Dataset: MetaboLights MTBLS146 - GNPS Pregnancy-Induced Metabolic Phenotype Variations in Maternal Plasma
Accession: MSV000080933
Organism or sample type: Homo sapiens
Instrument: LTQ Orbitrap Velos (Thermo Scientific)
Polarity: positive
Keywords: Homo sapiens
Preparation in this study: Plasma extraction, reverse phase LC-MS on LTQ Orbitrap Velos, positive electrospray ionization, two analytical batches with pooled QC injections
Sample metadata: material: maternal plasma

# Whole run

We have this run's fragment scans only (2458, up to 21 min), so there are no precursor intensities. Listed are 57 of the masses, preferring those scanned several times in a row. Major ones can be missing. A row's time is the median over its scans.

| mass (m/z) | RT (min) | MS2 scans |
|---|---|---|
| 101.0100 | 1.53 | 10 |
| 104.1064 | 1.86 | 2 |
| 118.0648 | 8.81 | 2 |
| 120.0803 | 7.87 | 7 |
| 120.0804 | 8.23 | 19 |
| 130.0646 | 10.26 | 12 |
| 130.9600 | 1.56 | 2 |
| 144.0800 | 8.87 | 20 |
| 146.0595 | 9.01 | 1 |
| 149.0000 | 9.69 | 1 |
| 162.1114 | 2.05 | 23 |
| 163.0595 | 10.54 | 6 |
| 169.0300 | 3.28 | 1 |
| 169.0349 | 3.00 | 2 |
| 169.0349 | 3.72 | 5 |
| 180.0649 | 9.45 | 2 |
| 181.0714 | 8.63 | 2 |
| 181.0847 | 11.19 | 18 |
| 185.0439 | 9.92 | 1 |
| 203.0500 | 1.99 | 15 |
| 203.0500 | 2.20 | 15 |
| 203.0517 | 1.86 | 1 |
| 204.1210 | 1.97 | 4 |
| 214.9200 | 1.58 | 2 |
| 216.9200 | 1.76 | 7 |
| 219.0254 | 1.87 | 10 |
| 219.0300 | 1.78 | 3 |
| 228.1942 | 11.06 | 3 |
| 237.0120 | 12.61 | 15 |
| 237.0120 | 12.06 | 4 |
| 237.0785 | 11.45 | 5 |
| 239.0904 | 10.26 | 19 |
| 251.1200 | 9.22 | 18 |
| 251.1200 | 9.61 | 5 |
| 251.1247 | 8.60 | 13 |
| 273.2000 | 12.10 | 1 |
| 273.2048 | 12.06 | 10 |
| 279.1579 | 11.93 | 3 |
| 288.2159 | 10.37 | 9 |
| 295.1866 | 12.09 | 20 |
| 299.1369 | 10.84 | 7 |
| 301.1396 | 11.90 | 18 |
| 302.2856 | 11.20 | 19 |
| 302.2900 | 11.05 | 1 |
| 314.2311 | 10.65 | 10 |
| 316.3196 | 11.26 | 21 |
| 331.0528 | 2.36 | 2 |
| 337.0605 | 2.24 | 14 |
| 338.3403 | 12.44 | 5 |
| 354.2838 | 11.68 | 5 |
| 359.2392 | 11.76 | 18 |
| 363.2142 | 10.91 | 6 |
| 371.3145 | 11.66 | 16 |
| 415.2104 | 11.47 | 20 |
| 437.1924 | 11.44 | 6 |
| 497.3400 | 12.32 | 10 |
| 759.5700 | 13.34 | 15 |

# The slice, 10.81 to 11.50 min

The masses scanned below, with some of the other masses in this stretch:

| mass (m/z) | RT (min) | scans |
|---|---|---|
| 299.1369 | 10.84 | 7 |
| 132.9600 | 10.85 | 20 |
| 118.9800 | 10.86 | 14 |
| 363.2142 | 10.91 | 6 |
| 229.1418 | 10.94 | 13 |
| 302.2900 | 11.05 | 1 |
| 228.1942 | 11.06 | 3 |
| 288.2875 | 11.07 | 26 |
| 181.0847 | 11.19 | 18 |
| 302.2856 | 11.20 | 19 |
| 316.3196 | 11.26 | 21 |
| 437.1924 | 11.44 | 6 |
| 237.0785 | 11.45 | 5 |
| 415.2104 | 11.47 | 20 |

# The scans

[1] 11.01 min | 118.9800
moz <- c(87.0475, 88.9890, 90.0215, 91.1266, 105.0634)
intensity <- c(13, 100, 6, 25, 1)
Likely inorganic or metal-containing ion. This scan alone may not settle the call.

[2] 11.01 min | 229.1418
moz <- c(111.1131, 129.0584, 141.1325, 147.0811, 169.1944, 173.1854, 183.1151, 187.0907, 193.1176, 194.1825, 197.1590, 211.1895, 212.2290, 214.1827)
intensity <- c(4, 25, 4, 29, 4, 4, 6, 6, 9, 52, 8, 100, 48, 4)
Ion formula probably C12H21O4+. This scan alone may not settle the call. Much of the strong signal is not assigned to this ion.

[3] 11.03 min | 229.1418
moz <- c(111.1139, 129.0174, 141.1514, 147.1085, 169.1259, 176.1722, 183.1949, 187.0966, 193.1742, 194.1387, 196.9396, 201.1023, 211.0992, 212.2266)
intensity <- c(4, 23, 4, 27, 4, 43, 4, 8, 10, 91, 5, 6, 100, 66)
Ion formula probably C12H21O4+. This scan alone may not settle the call. Much of the strong signal is not assigned to this ion.

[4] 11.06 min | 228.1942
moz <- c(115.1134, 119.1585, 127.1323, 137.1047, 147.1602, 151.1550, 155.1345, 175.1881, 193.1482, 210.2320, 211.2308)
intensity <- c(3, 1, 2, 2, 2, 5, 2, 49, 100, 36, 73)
Ion formula probably C13H26NO2+. This scan alone may not settle the call. Much of the strong signal is not assigned to this ion.

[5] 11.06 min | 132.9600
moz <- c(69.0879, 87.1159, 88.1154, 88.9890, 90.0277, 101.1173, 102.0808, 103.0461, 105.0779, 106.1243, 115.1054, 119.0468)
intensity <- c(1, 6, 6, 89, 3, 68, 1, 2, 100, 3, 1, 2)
Likely inorganic or metal-containing ion. This scan alone may not settle the call.

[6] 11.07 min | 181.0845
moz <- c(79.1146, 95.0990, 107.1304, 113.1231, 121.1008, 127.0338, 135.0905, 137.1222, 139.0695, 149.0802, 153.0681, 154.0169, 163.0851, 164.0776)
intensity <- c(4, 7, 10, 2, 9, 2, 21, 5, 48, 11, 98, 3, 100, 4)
Ion formula probably C10H13O3+. This scan alone may not settle the call. Much of the strong signal is not assigned to this ion.

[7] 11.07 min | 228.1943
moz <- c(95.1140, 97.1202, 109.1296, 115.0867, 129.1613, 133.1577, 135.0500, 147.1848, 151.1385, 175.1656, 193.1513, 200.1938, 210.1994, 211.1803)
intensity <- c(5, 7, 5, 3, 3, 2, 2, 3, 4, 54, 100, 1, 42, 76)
Ion formula probably C13H26NO2+. This scan alone may not settle the call. Much of the strong signal is not assigned to this ion.

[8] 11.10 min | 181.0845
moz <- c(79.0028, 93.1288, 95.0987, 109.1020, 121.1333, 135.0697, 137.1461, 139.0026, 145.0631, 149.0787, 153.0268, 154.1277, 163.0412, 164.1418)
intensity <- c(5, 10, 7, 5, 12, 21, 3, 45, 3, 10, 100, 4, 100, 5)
Ion formula probably C10H13O3+. This scan alone may not settle the call. Much of the strong signal is not assigned to this ion.

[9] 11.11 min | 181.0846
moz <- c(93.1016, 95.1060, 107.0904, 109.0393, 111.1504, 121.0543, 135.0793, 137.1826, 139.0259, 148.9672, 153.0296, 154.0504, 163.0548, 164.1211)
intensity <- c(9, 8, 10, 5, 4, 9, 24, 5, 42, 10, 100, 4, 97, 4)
Ion formula probably C10H13O3+. This scan alone may not settle the call. Much of the strong signal is not assigned to this ion.

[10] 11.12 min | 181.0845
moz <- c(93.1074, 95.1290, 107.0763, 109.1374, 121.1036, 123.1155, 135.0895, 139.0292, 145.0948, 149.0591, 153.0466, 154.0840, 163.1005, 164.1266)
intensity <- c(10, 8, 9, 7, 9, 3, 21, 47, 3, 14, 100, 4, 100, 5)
Ion formula probably C10H13O3+. This scan alone may not settle the call. Much of the strong signal is not assigned to this ion.

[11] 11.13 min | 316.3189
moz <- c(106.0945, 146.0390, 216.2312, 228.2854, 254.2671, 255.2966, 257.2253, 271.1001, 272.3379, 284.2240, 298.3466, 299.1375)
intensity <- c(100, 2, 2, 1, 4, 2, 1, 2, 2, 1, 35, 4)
Ion formula probably C19H42NO2+. This scan alone may not settle the call. Much of the strong signal is not assigned to this ion.

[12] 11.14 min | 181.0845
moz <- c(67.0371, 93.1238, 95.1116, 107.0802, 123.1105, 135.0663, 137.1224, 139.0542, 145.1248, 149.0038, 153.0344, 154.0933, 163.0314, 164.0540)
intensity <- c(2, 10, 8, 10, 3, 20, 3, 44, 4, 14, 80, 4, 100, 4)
Ion formula probably C10H13O3+. This scan alone may not settle the call. Much of the strong signal is not assigned to this ion.

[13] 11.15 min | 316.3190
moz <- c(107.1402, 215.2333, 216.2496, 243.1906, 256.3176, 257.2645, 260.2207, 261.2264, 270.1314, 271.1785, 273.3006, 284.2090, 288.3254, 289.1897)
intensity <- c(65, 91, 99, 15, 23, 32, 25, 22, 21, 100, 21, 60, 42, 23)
Ion formula probably C19H42NO2+. This scan alone may not settle the call. Much of the strong signal is not assigned to this ion.

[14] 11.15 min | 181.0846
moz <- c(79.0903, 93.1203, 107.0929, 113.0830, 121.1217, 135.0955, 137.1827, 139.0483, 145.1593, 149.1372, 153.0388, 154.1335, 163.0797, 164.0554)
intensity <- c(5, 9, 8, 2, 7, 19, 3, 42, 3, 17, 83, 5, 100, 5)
Ion formula probably C10H13O3+. This scan alone may not settle the call. Much of the strong signal is not assigned to this ion.

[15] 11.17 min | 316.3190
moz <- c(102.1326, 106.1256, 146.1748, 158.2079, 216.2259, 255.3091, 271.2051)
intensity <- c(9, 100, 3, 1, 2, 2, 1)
Ion formula probably C19H42NO2+. This scan alone may not settle the call. Much of the strong signal is not assigned to this ion.

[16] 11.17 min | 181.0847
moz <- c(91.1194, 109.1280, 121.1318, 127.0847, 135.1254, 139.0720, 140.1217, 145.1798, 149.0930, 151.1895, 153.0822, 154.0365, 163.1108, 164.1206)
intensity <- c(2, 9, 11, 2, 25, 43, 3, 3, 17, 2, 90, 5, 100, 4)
Ion formula probably C10H13O3+. This scan alone may not settle the call. Much of the strong signal is not assigned to this ion.

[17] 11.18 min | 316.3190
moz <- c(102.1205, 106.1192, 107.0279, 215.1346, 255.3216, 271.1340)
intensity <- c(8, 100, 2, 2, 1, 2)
Ion formula probably C19H42NO2+. This scan alone may not settle the call. Much of the strong signal is not assigned to this ion.

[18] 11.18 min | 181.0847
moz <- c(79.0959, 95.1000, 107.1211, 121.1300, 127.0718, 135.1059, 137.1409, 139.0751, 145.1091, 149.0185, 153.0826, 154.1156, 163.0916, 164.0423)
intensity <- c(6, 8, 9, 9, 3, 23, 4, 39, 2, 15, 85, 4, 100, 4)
Ion formula probably C10H13O3+. This scan alone may not settle the call. Much of the strong signal is not assigned to this ion.

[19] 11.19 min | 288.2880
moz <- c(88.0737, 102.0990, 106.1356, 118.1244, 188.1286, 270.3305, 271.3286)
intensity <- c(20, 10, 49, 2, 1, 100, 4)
Ion formula probably C17H38NO2+. This scan alone may not settle the call. Much of the strong signal is not assigned to this ion.

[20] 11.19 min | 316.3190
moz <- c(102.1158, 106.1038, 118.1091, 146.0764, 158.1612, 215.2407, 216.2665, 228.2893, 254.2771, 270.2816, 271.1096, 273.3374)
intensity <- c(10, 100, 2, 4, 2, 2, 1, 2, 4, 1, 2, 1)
Ion formula probably C19H42NO2+. This scan alone may not settle the call. Much of the strong signal is not assigned to this ion.

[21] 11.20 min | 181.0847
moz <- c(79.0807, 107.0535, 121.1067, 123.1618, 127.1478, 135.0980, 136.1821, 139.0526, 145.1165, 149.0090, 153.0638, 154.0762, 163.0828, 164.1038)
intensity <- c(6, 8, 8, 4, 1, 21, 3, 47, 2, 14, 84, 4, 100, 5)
Ion formula probably C10H13O3+. This scan alone may not settle the call. Much of the strong signal is not assigned to this ion.

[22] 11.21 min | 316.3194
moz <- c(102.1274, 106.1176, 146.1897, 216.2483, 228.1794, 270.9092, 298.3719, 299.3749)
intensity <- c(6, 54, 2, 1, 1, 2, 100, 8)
Ion formula probably C19H42NO2+. This scan alone may not settle the call. Much of the strong signal is not assigned to this ion.

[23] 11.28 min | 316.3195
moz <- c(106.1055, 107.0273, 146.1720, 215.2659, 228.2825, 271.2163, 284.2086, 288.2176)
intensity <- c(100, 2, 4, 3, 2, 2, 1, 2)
Ion formula probably C19H42NO2+. This scan alone may not settle the call. Much of the strong signal is not assigned to this ion.

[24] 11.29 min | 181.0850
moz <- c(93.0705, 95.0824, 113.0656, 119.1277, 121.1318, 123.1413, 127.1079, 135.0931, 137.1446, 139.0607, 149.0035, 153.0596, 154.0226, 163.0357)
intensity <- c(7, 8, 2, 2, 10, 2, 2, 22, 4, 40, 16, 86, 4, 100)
Ion formula probably C10H13O3+. Much of the strong signal is not assigned to this ion.

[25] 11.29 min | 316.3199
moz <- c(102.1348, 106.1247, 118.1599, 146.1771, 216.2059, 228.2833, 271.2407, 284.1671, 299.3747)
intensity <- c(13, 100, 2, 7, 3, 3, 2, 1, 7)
Ion formula probably C19H42NO2+. This scan alone may not settle the call. Much of the strong signal is not assigned to this ion.

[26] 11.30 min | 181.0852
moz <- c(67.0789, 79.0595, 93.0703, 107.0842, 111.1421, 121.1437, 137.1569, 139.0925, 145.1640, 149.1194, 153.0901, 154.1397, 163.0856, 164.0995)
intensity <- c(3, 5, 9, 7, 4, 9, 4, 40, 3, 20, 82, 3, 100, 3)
Ion formula probably C10H13O3+. This scan alone may not settle the call. Much of the strong signal is not assigned to this ion.

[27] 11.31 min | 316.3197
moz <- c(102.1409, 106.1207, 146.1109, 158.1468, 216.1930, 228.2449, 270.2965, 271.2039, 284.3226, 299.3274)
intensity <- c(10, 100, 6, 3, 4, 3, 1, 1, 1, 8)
Ion formula probably C19H42NO2+. This scan alone may not settle the call. Much of the strong signal is not assigned to this ion.

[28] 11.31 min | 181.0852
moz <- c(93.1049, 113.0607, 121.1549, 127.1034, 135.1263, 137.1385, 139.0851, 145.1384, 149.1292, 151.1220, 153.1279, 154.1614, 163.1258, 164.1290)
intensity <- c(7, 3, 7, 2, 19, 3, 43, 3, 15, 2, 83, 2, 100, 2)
Ion formula probably C10H13O3+. This scan alone may not settle the call. Much of the strong signal is not assigned to this ion.

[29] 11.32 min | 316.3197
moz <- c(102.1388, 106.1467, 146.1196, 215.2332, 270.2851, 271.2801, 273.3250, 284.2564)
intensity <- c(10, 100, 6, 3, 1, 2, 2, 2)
Ion formula probably C19H42NO2+. This scan alone may not settle the call. Much of the strong signal is not assigned to this ion.

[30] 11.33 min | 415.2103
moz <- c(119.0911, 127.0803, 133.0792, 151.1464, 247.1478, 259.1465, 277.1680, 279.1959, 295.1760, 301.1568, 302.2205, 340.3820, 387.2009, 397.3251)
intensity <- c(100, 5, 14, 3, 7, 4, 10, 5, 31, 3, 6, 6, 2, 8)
Ion formula probably C24H31O6+. This scan alone may not settle the call.

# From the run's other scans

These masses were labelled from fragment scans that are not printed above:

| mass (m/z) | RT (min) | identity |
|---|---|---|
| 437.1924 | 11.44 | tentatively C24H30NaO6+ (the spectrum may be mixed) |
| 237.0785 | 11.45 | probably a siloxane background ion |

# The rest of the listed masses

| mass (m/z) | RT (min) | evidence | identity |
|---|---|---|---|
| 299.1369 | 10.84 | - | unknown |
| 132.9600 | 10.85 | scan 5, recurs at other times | probably an inorganic or metal-containing ion (perhaps background, or a peak's tail) |
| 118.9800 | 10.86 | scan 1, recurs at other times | probably an inorganic or metal-containing ion (perhaps background, or a peak's tail) |
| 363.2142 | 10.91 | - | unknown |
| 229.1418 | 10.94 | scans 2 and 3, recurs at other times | tentatively C12H21O4+ (the spectrum may be mixed) (perhaps background, or a peak's tail) |
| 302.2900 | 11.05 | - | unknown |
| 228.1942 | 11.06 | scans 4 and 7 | tentatively C13H26NO2+ (the spectrum may be mixed) |
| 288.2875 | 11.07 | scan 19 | tentatively C17H38NO2+ (the spectrum may be mixed) |
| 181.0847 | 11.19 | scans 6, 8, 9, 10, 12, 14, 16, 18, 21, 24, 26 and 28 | tentatively C10H13O3+ (the spectrum may be mixed) |
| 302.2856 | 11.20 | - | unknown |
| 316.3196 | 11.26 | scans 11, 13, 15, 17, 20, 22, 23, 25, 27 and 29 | tentatively C19H42NO2+ (the spectrum may be mixed) |
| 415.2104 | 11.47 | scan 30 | tentatively C24H31O6+ |